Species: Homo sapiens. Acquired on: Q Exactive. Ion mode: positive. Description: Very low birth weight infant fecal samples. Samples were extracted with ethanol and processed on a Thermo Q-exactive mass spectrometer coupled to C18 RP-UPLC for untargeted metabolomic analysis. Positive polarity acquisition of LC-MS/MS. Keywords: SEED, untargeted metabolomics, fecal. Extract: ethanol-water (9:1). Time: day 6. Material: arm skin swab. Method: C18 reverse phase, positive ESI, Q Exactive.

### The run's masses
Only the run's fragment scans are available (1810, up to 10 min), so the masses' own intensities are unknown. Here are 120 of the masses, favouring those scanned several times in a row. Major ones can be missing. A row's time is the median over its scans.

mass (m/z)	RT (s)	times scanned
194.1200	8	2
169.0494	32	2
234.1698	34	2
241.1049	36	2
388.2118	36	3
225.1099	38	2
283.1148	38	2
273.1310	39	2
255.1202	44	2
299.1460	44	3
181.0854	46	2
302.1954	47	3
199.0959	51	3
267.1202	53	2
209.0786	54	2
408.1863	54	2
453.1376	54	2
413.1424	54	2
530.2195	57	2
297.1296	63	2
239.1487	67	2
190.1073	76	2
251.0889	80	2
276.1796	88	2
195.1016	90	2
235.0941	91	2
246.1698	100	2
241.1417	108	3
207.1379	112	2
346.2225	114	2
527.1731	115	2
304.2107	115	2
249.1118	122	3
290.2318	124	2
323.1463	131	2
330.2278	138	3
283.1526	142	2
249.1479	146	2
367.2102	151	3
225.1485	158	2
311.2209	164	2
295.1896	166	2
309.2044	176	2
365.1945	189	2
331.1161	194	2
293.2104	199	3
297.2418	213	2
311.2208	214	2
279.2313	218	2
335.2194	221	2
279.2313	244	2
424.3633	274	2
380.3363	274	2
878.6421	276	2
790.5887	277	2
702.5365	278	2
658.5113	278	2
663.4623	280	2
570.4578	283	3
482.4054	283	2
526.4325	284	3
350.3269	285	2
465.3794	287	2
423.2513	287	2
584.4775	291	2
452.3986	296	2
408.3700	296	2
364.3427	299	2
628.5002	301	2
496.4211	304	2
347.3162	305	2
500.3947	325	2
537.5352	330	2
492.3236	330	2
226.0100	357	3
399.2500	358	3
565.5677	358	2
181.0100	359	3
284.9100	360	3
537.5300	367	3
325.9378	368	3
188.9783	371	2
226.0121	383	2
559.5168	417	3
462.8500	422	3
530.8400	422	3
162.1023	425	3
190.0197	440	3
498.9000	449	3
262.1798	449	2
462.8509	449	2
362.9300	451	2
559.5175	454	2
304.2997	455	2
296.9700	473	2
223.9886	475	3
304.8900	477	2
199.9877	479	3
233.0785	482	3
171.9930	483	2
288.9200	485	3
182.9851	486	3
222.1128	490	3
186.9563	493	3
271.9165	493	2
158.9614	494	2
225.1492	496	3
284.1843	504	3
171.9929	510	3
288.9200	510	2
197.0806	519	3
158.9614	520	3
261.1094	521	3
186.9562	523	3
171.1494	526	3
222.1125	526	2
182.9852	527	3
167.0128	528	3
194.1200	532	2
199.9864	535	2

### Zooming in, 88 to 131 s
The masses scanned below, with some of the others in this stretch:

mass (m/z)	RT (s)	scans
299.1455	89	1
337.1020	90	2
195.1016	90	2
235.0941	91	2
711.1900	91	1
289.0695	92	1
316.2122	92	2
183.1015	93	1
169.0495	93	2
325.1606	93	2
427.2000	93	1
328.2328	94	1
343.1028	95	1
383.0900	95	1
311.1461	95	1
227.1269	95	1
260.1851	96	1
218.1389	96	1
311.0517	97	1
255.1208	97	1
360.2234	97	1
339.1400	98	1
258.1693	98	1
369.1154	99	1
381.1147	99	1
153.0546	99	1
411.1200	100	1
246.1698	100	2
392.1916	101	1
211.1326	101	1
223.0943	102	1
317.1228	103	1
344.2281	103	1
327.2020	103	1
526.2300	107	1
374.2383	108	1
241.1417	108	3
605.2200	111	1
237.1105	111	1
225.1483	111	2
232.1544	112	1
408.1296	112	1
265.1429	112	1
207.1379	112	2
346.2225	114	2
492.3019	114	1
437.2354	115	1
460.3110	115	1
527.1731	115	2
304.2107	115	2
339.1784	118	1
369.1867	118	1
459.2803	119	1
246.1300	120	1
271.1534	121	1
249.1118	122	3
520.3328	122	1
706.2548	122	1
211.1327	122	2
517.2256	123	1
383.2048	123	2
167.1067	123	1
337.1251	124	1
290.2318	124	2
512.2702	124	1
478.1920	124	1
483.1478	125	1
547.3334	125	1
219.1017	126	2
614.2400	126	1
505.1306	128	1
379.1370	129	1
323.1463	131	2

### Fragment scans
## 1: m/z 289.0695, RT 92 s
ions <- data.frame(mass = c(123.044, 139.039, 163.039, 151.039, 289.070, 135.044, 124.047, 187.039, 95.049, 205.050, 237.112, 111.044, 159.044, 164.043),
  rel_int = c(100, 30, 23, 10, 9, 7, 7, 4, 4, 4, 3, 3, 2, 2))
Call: Peaks explained: 187.039 C11H7O3+, 163.039 C9H7O3+, 151.039 C8H7O3+, 139.039 C7H7O3+, 135.044 C8H7O2+, 123.044 C7H7O2+. Ion formula C15H13O6+; adduct and structure open. (p = 1.00)

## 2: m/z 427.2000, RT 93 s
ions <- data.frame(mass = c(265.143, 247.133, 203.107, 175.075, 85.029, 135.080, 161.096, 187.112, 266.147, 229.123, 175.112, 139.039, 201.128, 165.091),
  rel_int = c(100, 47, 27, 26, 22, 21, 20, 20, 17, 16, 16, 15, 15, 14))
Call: Small ions: 85.029 C4H5O2+. Formula candidates: C20H32N2O6P+ 0.08. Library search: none.

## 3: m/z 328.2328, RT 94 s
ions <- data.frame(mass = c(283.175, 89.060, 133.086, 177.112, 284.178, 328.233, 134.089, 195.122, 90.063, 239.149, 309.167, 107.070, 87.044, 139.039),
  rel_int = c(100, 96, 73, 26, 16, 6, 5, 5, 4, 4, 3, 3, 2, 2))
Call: Mass differences fit C2H7N to 283.175. [M+NH4]+ of C14H30O7; best candidate, uncertain: CCOCCOCCOCCOCCOCCOCCO. (p = 0.62). Likely class: Organooxygen compounds.
Chance of each structure for C14H30O7 [M+NH4]+: CCOCCOCCOCCOCCOCCOCCO (0.62); something else (0.38)

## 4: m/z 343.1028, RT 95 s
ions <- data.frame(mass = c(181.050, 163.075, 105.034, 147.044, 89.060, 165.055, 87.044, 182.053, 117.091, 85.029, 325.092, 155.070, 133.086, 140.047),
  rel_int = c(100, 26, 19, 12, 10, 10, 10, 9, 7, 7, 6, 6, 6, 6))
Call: Mass differences fit C6H10O5 to 181.050. Assigned ions: 181.050 C9H9O4+, 165.055 C9H9O3+, 163.075 C10H11O2+, 147.044 C9H7O2+, 105.034 C7H5O+, 89.060 C4H9O2+. Tentatively COc1cc(C(=O)OCC2OC(O)C(O)C(O)C2O)cc(OC)c1O or a related isomer (C15H20O10, [M+H-H2O]+). (p = 0.54) Likely class: Tannins.

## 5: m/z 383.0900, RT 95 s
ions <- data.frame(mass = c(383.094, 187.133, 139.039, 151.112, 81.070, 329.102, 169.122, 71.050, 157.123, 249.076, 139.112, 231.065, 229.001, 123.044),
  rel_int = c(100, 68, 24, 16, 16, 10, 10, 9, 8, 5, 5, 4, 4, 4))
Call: Small ions: 81.070 C6H9+, 71.050 C4H7O+. No formula scored well. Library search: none.

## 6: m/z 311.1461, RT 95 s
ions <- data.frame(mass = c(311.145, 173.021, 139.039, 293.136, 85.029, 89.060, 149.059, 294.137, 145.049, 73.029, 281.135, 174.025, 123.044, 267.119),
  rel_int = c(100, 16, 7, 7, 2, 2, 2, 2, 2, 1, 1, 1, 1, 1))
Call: Mass differences fit H2O to 293.136. Tentative composition C14H24NaO6+. A better scan would help confirm this. (p = 0.78)

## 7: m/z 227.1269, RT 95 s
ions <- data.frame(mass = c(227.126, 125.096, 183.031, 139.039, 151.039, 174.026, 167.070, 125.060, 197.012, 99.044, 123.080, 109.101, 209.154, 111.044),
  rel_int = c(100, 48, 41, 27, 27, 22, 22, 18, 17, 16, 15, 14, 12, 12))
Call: Small ions: 109.101 C8H13+. No formula scored well. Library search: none.

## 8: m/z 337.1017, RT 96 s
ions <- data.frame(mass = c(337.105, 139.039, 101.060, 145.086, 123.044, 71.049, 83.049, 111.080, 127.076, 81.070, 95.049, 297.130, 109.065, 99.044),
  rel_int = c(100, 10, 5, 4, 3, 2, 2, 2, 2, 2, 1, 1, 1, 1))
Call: Small ions: 127.076 C7H11O2+, 81.070 C6H9+, 71.049 C4H7O+. Formula candidates: C15H17N2O7+ 0.09. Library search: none.

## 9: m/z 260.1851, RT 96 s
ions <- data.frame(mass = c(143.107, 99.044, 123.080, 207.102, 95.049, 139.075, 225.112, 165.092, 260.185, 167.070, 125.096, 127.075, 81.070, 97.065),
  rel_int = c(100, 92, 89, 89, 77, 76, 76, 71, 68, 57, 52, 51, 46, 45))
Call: Ion formula C13H26NO4+; adduct and structure open. A better scan would help confirm this. (p = 0.97)

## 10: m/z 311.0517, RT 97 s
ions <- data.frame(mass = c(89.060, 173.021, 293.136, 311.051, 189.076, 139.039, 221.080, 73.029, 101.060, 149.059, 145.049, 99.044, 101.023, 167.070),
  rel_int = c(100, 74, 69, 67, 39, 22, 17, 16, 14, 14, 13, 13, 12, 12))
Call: Ion formula C15H12NaO6+; adduct and structure open. This ion alone may not settle the call.

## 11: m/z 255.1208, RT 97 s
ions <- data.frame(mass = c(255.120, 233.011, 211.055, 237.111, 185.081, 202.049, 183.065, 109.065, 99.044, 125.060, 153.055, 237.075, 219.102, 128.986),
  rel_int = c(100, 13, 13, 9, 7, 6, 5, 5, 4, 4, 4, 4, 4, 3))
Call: Mass differences fit H2O to 237.111. No formula scored well. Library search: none.

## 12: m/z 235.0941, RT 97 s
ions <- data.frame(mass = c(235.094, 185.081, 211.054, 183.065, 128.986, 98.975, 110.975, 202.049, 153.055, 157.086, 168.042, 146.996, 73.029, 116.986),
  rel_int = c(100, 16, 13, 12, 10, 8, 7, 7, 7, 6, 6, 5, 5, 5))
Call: Assigned ions: 185.081 C9H13O4+, 183.065 C9H11O4+, 157.086 C8H13O3+, 153.055 C8H9O3+. Tentative composition C11H16NaO4+.

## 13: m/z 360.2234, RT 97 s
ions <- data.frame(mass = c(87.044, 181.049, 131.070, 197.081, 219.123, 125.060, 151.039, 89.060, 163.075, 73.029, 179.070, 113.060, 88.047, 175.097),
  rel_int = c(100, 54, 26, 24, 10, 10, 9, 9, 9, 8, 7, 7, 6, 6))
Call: Fragments: 181.049 C9H9O4+, 87.044 C4H7O2+. Tentative composition C14H34NO9+. (p = 0.58)

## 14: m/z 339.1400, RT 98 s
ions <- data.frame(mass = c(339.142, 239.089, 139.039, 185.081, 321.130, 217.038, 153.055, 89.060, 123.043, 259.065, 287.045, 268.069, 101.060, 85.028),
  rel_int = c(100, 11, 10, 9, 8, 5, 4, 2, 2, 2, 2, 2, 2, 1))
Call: Mass differences fit H2O to 321.130. Assigned ions: 321.130 C15H22NaO6+, 239.089 C10H16NaO5+, 185.081 C9H13O4+, 139.039 C7H7O3+. Ion C15H24NaO7+, likely [M+Na]+ of C15H24O7; structure open. (p = 0.83)

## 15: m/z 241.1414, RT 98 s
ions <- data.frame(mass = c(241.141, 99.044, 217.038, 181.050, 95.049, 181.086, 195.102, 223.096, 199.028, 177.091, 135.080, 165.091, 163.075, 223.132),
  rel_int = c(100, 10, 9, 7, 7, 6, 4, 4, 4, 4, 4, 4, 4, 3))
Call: Tentative composition C11H22NaO4+. This ion alone may not settle the call.

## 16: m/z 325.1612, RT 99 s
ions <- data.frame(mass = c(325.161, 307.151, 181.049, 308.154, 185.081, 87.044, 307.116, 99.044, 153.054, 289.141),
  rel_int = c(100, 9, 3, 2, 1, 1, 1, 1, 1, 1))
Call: Mass differences fit H2O to 307.151. Fragments: 307.151 C15H24NaO5+, 185.081 C9H13O4+, 99.044 C5H7O2+, 87.044 C4H7O2+. Ion C15H26NaO6+, likely [M+Na]+ of C15H26O6; structure open. (p = 0.84)

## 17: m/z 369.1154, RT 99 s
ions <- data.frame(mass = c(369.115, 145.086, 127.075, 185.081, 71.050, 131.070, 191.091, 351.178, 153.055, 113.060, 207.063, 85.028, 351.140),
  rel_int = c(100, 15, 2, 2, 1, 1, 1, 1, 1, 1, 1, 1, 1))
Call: Ion C15H22NaO9+, likely [M+Na]+ of C15H22O9; structure open. A better scan would help confirm this. (p = 0.72)

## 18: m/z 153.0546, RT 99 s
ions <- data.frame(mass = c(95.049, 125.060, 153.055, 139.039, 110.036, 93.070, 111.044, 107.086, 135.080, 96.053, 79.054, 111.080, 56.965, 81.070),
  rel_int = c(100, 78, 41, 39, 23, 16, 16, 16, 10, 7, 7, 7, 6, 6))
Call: Ion formula C8H9O3+; adduct and structure open. Possibly formed in the source. (p = 1.00)

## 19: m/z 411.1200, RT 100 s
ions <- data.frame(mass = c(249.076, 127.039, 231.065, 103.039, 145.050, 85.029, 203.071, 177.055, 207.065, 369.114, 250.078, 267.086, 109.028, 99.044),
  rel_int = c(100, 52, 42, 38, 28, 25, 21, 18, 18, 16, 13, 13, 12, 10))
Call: Small ions: 103.039 C4H7O3+, 85.029 C4H5O2+. Formula candidates: C21H19N2O7+ 0.13; C24H20NaO5+ 0.10; C26H19O5+ 0.09. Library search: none.

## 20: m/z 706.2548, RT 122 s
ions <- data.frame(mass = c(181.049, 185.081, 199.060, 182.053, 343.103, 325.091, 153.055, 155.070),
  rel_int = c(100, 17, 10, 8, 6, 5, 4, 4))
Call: Peaks explained: 343.103 C15H19O9+, 199.060 C9H11O5+, 185.081 C9H13O4+, 181.049 C9H9O4+. Ion C30H44NO18+, likely [M+NH4]+ of C30H40O18; structure open. (p = 1.00) Likely class: Tannins.

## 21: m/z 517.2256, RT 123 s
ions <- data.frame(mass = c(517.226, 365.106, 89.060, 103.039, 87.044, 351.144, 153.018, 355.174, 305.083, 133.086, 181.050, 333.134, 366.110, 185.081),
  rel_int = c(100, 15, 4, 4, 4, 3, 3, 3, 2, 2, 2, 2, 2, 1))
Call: Assigned ions: 305.083 C10H18NaO9+, 153.018 C7H5O4+, 133.086 C6H13O3+, 103.039 C4H7O3+, 89.060 C4H9O2+, 87.044 C4H7O2+. Ion C22H38NaO12+, likely [M+Na]+ of C22H38O12; structure open. (p = 0.92)

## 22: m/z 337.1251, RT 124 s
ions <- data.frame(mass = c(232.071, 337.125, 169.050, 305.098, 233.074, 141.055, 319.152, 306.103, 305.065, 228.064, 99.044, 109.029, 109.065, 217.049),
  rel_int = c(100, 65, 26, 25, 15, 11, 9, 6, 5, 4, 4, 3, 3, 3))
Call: Assigned product ions: 305.098 C14H18NaO6+, 169.050 C8H9O4+. Ion C15H22NaO7+, likely [M+Na]+ of C15H22O7; structure open. (p = 0.94).
Chance of each structure for C15H22O7 [M+Na]+: COc1cc(C=CCO)cc(OC)c1OC(CO)C(O)CO (in silico) (0.22); something else (0.78)

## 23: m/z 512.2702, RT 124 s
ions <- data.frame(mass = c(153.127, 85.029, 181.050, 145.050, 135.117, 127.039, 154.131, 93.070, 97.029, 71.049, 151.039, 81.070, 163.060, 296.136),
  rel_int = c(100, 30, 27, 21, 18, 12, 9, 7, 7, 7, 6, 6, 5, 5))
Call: Comes out with scan 21, and the two masses fit one molecule, C22H38O12, as [M+Na]+ there and [M+NH4]+ here. The ion is then C22H42NO12+.

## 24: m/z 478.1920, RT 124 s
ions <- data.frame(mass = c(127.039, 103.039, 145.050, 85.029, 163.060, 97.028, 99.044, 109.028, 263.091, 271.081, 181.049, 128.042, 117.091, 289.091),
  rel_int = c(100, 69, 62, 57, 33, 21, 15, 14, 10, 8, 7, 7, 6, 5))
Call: Assigned product ions: 145.050 C6H9O4+, 127.039 C6H7O3+, 103.039 C4H7O3+, 85.029 C4H5O2+. Ion C20H32NO12+, likely [M+NH4]+ of C20H28O12; structure open. (p = 0.99)

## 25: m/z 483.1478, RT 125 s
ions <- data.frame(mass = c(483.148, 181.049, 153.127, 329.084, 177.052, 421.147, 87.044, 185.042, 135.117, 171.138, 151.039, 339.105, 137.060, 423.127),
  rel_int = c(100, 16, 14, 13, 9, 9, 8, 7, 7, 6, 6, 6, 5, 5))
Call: Comes out with scan 24, and the two masses fit one molecule, C20H28O12, as [M+NH4]+ there and [M+Na]+ here. The ion is then C20H28NaO12+.
Chance of each structure for C20H28O12 [M+Na]+: COc1cc(CO)ccc1OC1OC(COC(=O)CC(C)(O)CC(=O)O)C(O)C(O)C1O (in silico) (0.08); COc1ccc(OC2OC(COC(=O)CC(C)(O)CC(=O)O)C(O)C(O)C2O)cc1OC (0.05); something else (0.87)

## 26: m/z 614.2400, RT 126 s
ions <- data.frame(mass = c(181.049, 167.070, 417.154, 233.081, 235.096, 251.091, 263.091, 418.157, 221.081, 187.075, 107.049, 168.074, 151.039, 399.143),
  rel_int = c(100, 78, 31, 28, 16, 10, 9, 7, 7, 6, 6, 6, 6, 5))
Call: Tentative composition C28H40NO14+. A better scan would help confirm this. (p = 0.63)

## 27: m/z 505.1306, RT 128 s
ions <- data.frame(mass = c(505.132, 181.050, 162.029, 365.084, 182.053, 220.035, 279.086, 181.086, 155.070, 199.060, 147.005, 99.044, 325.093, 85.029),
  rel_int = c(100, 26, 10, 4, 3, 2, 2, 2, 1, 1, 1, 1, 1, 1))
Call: Elutes with scan 24, and together they fit one molecule, C20H28O12, as [M+NH4]+ there and [M+2Na-H]+ here. From this scan alone: Peaks explained: 365.084 C15H18NaO9+, 279.086 C14H15O6+, 181.050 C9H9O4+. Tentatively 4-Hydroxy-2-methoxyphenol 1-O-(6-O-syringoyl)glucoside, COc1cc(O)ccc1OC1OC(COC(=O)c2cc(OC)c(O)c(OC)c2)C(O)C(O)C1O or a related isomer (C22H26O12, [M+Na]+). (p = 0.52). Likely class: Tannins.
Chance of each structure for C22H26O12 [M+Na]+: 4-Hydroxy-2-methoxyphenol 1-O-(6-O-syringoyl)glucoside, COc1cc(O)ccc1OC1OC(COC(=O)c2cc(OC)c(O)c(OC)c2)C(O)C(O)C1O (0.34); COc1cc(OC2OC(COC(=O)c3cc(OC)c(O)c(OC)c3)C(O)C(O)C2O)ccc1O (0.20); something else (0.46)

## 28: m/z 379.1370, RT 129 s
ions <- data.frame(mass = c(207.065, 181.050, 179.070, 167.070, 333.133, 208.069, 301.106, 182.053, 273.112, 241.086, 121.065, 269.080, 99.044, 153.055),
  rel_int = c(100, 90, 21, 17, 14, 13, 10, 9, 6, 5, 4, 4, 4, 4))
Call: Assigned ions: 207.065 C11H11O4+, 181.050 C9H9O4+, 179.070 C10H11O3+, 167.070 C9H11O3+. Ion C19H23O8+, likely [M+H]+ of C19H22O8; structure open. (p = 0.95).
Chance of each structure for C19H22O8 [M+H]+: COc1cc(C(=O)C(CO)c2cc(OC)c(O)c(OC)c2)cc(OC)c1O (0.18); COc1cc(C(=O)C(CO)Oc2c(OC)cccc2OC)cc(OC)c1O (0.07); something else (0.75)

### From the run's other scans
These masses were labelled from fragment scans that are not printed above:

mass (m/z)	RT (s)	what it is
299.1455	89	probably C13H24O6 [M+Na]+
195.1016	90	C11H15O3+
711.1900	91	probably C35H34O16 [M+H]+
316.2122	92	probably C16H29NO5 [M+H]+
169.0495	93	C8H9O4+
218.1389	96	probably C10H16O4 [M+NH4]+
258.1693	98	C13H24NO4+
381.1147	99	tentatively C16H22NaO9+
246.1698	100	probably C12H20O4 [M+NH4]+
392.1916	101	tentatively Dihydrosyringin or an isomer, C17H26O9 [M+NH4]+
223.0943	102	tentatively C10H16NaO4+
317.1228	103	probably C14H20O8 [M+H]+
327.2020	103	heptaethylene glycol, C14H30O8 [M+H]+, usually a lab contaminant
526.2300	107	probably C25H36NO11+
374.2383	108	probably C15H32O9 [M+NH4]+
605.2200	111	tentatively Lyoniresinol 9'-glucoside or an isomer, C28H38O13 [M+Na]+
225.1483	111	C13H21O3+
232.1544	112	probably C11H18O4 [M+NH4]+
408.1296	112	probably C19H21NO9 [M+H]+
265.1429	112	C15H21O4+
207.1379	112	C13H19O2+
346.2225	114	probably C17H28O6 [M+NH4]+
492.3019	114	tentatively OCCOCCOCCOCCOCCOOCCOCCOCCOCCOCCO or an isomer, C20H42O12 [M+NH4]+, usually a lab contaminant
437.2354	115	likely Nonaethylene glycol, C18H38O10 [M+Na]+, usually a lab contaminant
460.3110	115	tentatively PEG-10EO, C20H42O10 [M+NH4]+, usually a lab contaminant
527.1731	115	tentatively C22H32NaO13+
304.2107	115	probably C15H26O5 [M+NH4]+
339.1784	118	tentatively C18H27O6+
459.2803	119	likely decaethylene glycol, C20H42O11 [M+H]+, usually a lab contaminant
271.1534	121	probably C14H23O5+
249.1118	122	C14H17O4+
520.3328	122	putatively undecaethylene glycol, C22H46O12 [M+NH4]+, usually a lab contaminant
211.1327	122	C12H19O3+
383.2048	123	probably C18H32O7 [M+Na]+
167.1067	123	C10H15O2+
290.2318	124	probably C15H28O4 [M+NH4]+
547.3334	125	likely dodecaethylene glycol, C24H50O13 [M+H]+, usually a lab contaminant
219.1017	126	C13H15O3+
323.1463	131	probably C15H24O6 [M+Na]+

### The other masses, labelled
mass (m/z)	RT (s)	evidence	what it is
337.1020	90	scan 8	unassigned
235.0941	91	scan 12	tentatively C11H16NaO4+
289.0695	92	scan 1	C15H13O6+
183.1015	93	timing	probably [M+H-H2O]+ of the molecule that gives 218.1389 (C10H16O4)
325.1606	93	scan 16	probably C15H26O6 [M+Na]+
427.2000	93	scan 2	unassigned
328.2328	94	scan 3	tentatively CCOCCOCCOCCOCCOCCOCCO, C14H30O7 [M+NH4]+, usually a lab contaminant
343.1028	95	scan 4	tentatively COc1cc(C(=O)OCC2OC(O)C(O)C(O)C2O)cc(OC)c1O or an isomer, C15H20O10 [M+H-H2O]+
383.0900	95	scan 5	unassigned
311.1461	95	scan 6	tentatively C14H24NaO6+
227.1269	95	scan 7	unassigned
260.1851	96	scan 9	probably C13H26NO4+
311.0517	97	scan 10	probably C15H12NaO6+
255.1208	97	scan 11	unassigned
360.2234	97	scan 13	tentatively C14H34NO9+
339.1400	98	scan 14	probably C15H24O7 [M+Na]+
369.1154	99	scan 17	probably C15H22O9 [M+Na]+
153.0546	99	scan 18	C8H9O3+
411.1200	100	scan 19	unassigned
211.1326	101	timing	probably [M+H-H2O]+ of the molecule that gives 246.1698 (C12H20O4)
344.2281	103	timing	probably [M+NH4]+ of the molecule that gives 327.2020 (heptaethylene glycol), usually a lab contaminant
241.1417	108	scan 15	tentatively C11H22NaO4+
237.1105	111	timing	probably [M+Na]+ of the molecule that gives 232.1544 (C11H18O4)
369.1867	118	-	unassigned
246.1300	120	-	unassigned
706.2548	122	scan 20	probably C30H40O18 [M+NH4]+
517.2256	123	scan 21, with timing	probably [M+Na]+ of the molecule that gives 512.2702 (C22H38O12)
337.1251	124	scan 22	probably C15H22O7 [M+Na]+
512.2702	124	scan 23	probably C22H38O12 [M+NH4]+
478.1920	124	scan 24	probably C20H28O12 [M+NH4]+
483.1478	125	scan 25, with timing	probably C20H28O12 [M+Na]+, though it may just be [M+H]+ of the molecule that gives 505.1306 (C22H26O12)
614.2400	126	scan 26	tentatively C28H40NO14+
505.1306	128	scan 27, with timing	tentatively 4-Hydroxy-2-methoxyphenol 1-O-(6-O-syringoyl)glucoside or an isomer, C22H26O12 [M+Na]+, though it may just be [M+2Na-H]+ of the molecule that gives 478.1920 (C20H28O12)
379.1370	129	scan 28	probably C19H22O8 [M+H]+

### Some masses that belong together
- At 96 s, 2 masses probably come from one molecule, C10H16O4: 218.1389 [M+NH4]+ and 183.1015 [M+H-H2O]+.
- At 100 s, 2 masses probably come from one molecule, C12H20O4: 246.1698 [M+NH4]+ and 211.1326 [M+H-H2O]+.
- At 103 s, 2 masses probably come from one molecule, heptaethylene glycol (C14H30O8), usually a lab contaminant: 327.2020 [M+H]+ and 344.2281 [M+NH4]+.
- At 112 s, 2 masses probably come from one molecule, C11H18O4: 232.1544 [M+NH4]+ and 237.1105 [M+Na]+.
- At 124 s, 2 masses probably come from one molecule, C22H38O12: 512.2702 [M+NH4]+ and 517.2256 [M+Na]+.